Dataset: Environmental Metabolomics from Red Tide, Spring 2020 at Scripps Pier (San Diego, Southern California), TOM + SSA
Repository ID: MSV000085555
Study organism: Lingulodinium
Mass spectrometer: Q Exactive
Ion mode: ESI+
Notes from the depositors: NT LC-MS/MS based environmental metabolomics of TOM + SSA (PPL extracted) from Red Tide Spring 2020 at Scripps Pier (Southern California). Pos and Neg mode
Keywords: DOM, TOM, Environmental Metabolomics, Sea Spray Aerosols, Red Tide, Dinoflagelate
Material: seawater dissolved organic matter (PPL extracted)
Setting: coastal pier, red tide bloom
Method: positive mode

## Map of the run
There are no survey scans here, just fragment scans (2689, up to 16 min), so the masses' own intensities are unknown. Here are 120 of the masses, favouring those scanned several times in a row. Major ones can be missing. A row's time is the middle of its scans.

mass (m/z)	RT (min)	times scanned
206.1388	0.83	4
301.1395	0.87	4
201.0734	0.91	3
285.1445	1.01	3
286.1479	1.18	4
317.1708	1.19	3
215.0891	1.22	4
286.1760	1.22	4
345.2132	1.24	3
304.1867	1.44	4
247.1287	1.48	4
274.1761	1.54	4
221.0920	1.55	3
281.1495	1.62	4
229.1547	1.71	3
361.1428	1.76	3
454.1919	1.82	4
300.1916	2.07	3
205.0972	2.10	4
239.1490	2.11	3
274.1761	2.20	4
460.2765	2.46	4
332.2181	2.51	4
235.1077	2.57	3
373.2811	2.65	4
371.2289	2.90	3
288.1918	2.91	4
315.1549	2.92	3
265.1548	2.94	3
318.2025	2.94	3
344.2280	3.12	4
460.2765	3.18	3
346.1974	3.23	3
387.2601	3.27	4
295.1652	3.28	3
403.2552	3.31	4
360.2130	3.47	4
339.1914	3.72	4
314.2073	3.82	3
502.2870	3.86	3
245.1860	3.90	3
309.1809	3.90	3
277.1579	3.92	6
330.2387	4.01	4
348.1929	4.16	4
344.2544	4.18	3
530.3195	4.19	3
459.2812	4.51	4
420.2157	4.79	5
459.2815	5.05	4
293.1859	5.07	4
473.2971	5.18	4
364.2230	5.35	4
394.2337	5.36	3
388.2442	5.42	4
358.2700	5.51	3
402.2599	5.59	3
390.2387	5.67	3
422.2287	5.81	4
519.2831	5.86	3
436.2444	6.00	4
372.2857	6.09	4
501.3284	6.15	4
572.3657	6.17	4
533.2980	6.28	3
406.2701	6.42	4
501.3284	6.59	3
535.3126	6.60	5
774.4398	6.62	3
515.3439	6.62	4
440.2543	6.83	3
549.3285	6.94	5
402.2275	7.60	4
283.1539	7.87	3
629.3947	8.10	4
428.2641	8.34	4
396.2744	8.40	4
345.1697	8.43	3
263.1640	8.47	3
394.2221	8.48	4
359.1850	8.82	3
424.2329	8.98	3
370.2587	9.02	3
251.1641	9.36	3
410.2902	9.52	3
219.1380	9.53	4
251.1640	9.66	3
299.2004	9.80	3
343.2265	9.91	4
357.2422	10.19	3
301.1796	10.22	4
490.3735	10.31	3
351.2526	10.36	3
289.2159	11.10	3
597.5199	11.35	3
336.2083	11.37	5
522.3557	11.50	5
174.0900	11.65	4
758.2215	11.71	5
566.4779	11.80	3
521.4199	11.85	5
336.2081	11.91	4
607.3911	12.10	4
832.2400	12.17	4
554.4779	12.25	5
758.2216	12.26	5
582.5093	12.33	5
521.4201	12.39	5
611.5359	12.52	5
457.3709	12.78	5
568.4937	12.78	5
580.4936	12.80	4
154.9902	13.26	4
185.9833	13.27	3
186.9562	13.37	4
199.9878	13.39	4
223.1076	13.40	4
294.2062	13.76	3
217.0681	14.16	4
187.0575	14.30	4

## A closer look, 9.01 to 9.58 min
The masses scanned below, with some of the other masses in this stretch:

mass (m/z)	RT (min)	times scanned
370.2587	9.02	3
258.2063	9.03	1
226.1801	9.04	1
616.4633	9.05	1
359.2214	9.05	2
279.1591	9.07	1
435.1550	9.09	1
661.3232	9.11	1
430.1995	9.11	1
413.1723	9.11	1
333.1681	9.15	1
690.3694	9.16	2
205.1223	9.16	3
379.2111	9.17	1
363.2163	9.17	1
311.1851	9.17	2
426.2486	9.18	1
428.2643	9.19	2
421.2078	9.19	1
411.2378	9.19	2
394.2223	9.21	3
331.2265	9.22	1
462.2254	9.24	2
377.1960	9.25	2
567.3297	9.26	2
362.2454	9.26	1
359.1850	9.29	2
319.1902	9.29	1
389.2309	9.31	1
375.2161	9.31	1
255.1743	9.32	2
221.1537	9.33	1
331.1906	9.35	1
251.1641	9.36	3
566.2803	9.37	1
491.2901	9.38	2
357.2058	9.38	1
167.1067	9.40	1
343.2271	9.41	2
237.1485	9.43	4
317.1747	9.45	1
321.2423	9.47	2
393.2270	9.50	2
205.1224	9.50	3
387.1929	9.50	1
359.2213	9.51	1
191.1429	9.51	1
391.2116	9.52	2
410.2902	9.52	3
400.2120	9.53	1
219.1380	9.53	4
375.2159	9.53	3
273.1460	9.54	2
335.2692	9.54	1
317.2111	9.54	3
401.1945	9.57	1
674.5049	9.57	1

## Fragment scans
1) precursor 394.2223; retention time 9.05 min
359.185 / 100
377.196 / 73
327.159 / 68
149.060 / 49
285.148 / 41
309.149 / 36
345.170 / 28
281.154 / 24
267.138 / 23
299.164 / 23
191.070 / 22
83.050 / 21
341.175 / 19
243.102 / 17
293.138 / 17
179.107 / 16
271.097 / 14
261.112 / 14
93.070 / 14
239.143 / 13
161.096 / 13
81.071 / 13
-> C21H32NO6+; most likely C21H28O6 as [M+NH4]+. No structure assigned. (p = 0.98)

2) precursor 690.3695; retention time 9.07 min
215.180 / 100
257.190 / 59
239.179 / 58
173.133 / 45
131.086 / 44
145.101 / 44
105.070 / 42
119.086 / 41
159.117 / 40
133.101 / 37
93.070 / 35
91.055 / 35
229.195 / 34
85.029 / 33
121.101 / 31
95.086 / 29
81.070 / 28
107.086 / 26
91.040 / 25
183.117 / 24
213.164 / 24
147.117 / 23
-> Ion formula probably C33H56NO14+.

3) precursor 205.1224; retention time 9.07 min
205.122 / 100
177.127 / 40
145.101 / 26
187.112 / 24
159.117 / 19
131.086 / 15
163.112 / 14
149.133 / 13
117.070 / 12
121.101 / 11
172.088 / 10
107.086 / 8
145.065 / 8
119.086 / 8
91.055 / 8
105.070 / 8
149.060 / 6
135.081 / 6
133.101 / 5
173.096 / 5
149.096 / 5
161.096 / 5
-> Ion formula C13H17O2+; adduct and structure open. (p = 1.00)

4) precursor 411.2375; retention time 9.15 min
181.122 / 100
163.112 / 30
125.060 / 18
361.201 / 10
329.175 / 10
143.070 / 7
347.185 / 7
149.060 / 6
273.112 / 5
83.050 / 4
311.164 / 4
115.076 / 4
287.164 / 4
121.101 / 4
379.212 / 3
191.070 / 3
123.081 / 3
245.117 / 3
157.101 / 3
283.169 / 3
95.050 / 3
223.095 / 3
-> C22H35O7+; most likely C22H34O7 as [M+H]+. No structure assigned. (p = 0.91)

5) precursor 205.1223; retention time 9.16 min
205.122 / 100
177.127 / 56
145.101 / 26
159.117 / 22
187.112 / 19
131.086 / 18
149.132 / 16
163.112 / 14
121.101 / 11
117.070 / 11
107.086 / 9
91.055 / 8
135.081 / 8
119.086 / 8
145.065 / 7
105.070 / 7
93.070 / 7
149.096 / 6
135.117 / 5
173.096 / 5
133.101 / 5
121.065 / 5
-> Ion formula C13H17O2+; adduct and structure open. (p = 1.00)

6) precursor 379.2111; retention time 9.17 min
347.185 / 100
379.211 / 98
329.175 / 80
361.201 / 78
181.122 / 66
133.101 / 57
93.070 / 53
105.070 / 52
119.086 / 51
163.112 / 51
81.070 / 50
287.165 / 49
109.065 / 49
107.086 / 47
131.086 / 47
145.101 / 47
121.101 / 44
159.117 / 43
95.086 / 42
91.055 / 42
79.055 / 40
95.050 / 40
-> Ion formula C21H31O6+; adduct and structure open. (p = 0.99)

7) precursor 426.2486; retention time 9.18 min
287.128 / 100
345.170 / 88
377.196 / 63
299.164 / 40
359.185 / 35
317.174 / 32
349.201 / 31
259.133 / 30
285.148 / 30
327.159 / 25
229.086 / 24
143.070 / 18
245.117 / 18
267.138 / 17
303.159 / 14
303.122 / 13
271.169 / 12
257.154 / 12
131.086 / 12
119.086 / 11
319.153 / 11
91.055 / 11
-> C22H36NO7+; most likely C22H32O7 as [M+NH4]+. No structure assigned. (p = 0.98)

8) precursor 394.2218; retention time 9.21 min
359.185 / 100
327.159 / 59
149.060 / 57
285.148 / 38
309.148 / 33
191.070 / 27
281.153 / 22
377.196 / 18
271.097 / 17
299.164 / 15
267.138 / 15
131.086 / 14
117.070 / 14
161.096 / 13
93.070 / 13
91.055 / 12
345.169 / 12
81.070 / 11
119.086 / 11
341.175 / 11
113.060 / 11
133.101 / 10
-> C21H32NO6+; most likely C21H28O6 as [M+NH4]+. No structure assigned. (p = 0.99)

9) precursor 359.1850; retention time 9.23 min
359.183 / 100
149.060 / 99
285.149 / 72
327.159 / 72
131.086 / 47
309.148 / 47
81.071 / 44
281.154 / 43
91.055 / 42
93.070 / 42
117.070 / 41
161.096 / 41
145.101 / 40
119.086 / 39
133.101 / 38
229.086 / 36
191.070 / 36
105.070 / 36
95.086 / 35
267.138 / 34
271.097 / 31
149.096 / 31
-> Elutes with scan 1, and together they fit one molecule, C21H28O6, as [M+NH4]+ there and [M+H-H2O]+ here. Without that clue: Ranked ion formulas (unconfirmed): C21H27O5+, score 0.89. Assuming C21H27O5+: fragments: 285.149 C18H21O3+, 149.060 C9H9O2+. Mass differences fit CH4O to 327.159.

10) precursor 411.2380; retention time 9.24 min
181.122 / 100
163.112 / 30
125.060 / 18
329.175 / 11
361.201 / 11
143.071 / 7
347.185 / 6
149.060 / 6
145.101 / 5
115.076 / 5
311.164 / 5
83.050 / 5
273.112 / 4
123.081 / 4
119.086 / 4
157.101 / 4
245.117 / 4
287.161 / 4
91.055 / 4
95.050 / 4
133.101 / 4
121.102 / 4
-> C22H35O7+; most likely C22H34O7 as [M+H]+. No structure assigned. (p = 0.90)

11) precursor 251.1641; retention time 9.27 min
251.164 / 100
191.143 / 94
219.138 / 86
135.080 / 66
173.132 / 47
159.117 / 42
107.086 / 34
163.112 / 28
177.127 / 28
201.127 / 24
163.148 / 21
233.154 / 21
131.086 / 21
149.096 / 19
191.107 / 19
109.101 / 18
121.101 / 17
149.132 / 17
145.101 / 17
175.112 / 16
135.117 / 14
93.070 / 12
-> C15H23O3+; most likely C15H22O3 as [M+H]+. No structure assigned. (p = 0.97)

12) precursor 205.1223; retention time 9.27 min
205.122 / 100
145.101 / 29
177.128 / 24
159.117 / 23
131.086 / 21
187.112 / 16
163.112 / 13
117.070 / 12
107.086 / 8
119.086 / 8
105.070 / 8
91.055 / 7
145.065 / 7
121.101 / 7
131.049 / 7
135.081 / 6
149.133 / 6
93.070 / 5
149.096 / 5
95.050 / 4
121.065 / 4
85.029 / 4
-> Ion formula C13H17O2+; adduct and structure open. (p = 1.00)

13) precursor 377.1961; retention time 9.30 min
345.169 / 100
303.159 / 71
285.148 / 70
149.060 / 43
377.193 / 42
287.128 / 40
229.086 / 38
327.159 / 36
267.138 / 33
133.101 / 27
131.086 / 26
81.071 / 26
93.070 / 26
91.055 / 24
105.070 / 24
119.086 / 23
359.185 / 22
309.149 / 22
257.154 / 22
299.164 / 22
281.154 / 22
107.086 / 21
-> Ion formula C21H29O6+; adduct and structure open. (p = 1.00)

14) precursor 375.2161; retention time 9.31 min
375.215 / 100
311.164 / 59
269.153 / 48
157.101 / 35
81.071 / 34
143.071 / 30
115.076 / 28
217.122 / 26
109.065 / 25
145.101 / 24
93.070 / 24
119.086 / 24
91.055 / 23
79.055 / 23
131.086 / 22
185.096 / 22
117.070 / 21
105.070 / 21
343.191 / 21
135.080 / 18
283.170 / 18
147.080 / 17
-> Ion formula C22H31O5+; adduct and structure open. (p = 1.00)

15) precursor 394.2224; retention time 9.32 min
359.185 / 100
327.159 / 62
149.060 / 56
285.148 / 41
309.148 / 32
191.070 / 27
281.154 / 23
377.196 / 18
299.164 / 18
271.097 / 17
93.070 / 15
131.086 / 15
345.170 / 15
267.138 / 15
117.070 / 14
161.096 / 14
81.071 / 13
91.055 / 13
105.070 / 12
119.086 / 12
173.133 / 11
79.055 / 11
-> C21H32NO6+; most likely C21H28O6 as [M+NH4]+. No structure assigned. (p = 0.99)

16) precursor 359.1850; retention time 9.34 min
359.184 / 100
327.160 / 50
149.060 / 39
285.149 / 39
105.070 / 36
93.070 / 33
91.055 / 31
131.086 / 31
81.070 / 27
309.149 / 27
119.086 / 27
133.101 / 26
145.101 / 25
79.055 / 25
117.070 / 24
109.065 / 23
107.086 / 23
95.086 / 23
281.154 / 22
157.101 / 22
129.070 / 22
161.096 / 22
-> This mass peaks at the same time as that of scan 1, and the two masses fit one molecule, C21H28O6, as [M+NH4]+ there and [M+H-H2O]+ here. So this ion is probably C21H27O5+.

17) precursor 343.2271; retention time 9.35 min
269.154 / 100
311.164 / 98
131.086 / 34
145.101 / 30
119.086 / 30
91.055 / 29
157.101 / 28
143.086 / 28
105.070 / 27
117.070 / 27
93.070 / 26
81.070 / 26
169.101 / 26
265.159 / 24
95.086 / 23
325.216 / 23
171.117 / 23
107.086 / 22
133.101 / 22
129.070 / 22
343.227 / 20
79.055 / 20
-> Assigned product ions: 269.154 C18H21O2+, 131.086 C10H11+. Ion formula C22H31O3+; adduct and structure open. (p = 1.00)

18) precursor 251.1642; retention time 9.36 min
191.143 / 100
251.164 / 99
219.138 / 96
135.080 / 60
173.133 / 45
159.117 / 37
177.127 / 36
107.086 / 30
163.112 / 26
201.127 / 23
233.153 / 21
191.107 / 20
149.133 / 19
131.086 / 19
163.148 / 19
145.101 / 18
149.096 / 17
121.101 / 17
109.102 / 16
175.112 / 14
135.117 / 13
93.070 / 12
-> Fragments: 219.138 C14H19O2+, 191.143 C13H19O+, 177.127 C12H17O+, 173.133 C13H17+, 159.117 C12H15+, 135.080 C9H11O+. C15H23O3+; most likely C15H22O3 as [M+H]+. No structure assigned. (p = 0.97)

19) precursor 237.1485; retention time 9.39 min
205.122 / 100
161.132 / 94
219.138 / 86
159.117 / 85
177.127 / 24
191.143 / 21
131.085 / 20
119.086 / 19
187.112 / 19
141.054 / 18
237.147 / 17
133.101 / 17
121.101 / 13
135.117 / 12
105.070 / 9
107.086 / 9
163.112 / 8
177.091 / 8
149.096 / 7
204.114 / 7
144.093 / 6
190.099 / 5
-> Fragments: 205.122 C13H17O2+, 161.132 C12H17+. C14H21O3+; most likely C14H20O3 as [M+H]+. No structure assigned. (p = 0.90)

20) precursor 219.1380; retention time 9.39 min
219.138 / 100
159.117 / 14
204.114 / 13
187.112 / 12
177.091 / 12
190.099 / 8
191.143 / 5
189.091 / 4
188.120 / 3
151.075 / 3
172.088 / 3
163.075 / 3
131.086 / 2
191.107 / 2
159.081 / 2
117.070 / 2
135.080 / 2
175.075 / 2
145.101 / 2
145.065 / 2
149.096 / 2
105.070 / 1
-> Ion formula C14H19O2+; adduct and structure open. (p = 1.00)

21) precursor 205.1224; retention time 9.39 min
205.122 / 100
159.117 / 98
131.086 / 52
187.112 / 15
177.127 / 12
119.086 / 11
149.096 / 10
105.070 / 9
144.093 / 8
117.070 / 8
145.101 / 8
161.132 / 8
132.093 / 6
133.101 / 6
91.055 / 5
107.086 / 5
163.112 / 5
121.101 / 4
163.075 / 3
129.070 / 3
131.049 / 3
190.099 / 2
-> Ion formula C13H17O2+; adduct and structure open. (p = 1.00)

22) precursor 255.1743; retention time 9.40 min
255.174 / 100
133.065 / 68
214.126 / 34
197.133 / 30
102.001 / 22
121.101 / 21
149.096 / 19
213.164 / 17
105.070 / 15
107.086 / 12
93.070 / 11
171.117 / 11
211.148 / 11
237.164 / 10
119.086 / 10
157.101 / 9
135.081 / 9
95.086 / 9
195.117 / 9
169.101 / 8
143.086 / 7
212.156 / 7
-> Peaks explained: 213.164 C16H21+, 197.133 C15H17+, 149.096 C10H13O+, 133.065 C9H9O+, 121.101 C9H13+, 105.070 C8H9+. Ion formula C18H23O+; adduct and structure open. (p = 0.94)

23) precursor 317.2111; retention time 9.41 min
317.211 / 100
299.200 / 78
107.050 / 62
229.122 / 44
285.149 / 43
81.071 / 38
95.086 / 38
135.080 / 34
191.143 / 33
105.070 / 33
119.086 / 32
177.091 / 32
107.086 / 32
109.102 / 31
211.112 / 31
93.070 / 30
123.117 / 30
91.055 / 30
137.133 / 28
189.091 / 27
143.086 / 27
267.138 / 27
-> Assigned product ions: 299.200 C20H27O2+, 229.122 C15H17O2+, 135.080 C9H11O+, 107.050 C7H7O+, 95.086 C7H11+, 81.071 C6H9+. C20H29O3+; most likely C20H28O3 as [M+H]+. No structure assigned. (p = 0.84).
Possible structures for C20H28O3 [M+H]+ (probability):
  15-deoxy-PGJ2, CCCCCC=CC=C1C(=O)C=CC1CC=CCCCC(=O)O 45%
  hydroxyretinoate, CC(C=CC1=C(C)C(O)CCC1(C)C)=CC=CC(C)=CC(=O)O 11%
  5,6-epoxyretinoate, CC(C=CC12OC1(C)CCCC2(C)C)=CC=CC(C)=CC(=O)O 4%
  CC(C=CC=C(C)C1C=C2C(C)(C)CCCC2(C)O1)=CC(=O)O 3%
  not listed 37%

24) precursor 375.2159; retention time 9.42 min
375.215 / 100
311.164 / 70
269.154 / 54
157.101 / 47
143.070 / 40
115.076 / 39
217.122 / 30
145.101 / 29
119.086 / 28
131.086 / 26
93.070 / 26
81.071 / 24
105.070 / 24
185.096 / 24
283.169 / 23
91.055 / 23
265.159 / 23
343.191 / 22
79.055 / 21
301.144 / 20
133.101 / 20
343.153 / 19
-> Ion formula C22H31O5+; adduct and structure open. (p = 0.99)

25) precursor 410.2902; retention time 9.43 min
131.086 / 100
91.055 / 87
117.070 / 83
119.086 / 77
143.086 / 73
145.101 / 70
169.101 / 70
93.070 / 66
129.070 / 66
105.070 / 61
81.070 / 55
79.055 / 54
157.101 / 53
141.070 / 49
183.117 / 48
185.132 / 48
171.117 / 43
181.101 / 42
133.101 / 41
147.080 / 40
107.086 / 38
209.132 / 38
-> Ion formula C23H40NO5+; adduct and structure open. (p = 1.00)

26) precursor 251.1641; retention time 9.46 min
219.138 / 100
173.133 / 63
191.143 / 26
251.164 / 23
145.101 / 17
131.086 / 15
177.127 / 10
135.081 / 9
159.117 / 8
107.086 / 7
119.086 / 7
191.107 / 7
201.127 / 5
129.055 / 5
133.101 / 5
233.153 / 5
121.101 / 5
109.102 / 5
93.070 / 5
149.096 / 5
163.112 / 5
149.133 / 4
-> Peaks explained: 219.138 C14H19O2+, 191.143 C13H19O+, 173.133 C13H17+. C15H23O3+; most likely C15H22O3 as [M+H]+. No structure assigned. (p = 0.97)

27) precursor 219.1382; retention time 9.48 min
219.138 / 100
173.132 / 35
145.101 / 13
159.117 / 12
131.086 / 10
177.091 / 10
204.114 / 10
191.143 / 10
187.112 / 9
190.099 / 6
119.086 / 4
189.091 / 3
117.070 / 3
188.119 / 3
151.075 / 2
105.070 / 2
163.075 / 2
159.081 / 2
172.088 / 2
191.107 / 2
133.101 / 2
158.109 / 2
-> Fragment formulas: 173.132 C13H17+, 159.117 C12H15+, 145.101 C11H13+, 131.086 C10H11+. Ion formula C14H19O2+; adduct and structure open. (p = 1.00)

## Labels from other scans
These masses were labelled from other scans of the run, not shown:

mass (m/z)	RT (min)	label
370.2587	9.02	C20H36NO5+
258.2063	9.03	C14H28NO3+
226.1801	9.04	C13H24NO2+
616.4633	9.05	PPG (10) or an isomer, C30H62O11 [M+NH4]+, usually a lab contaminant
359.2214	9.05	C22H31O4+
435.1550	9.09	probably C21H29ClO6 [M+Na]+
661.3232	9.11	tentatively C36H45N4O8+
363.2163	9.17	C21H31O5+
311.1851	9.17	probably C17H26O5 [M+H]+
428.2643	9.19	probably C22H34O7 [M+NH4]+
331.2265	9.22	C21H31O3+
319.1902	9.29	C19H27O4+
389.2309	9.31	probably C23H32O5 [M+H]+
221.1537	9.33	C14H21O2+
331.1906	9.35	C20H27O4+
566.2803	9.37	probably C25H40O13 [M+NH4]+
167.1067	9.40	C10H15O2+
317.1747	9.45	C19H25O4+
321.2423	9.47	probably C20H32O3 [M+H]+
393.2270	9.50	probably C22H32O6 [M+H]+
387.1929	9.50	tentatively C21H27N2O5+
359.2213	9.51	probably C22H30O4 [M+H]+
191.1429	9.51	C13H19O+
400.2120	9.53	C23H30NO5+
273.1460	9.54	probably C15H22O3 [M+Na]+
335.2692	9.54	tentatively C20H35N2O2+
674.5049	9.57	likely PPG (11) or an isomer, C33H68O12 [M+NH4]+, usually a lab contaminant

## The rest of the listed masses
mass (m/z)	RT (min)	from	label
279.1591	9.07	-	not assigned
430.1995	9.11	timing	probably [M+NH4]+ of the molecule that gives 435.1550 (C21H29ClO6)
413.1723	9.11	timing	probably [M+H]+ of the molecule that gives 435.1550 (C21H29ClO6)
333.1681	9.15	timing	probably [M+Na]+ of the molecule that gives 311.1851 (C17H26O5)
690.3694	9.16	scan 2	tentatively C33H56NO14+
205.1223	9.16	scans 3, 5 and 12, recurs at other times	C13H17O2+ (perhaps background, or a peak's tail)
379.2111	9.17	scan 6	C21H31O6+
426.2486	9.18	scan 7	probably C22H32O7 [M+NH4]+
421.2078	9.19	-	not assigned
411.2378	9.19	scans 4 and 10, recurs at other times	probably C22H34O7 [M+H]+ (perhaps background, or a peak's tail)
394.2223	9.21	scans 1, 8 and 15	probably C21H28O6 [M+NH4]+
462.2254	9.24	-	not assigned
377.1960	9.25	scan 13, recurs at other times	C21H29O6+ (perhaps background, or a peak's tail)
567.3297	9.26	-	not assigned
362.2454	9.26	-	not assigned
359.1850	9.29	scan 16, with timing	probably [M+H-H2O]+ of the molecule that gives 394.2223 (C21H28O6)
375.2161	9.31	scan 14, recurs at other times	C22H31O5+ (perhaps background, or a peak's tail)
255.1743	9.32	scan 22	C18H23O+
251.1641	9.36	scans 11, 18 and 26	probably C15H22O3 [M+H]+
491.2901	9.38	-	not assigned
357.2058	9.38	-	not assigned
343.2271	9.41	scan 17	C22H31O3+
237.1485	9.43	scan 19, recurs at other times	probably C14H20O3 [M+H]+ (perhaps background, or a peak's tail)
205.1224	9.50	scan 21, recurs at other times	C13H17O2+ (perhaps background, or a peak's tail)
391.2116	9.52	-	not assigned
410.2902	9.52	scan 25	C23H40NO5+
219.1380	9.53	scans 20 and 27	C14H19O2+
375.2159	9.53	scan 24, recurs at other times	C22H31O5+ (perhaps background, or a peak's tail)
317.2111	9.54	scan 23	probably C20H28O3 [M+H]+
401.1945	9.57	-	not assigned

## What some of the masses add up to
- At 9.09 min, 3 masses probably come from one molecule, C21H29ClO6: 435.1550 [M+Na]+, 413.1723 [M+H]+ and 430.1995 [M+NH4]+.
- At 9.17 min, 2 masses probably come from one molecule, C17H26O5: 311.1851 [M+H]+ and 333.1681 [M+Na]+.
- At 9.21 min, 2 masses probably come from one molecule, C21H28O6: 394.2223 [M+NH4]+ and 359.1850 [M+H-H2O]+.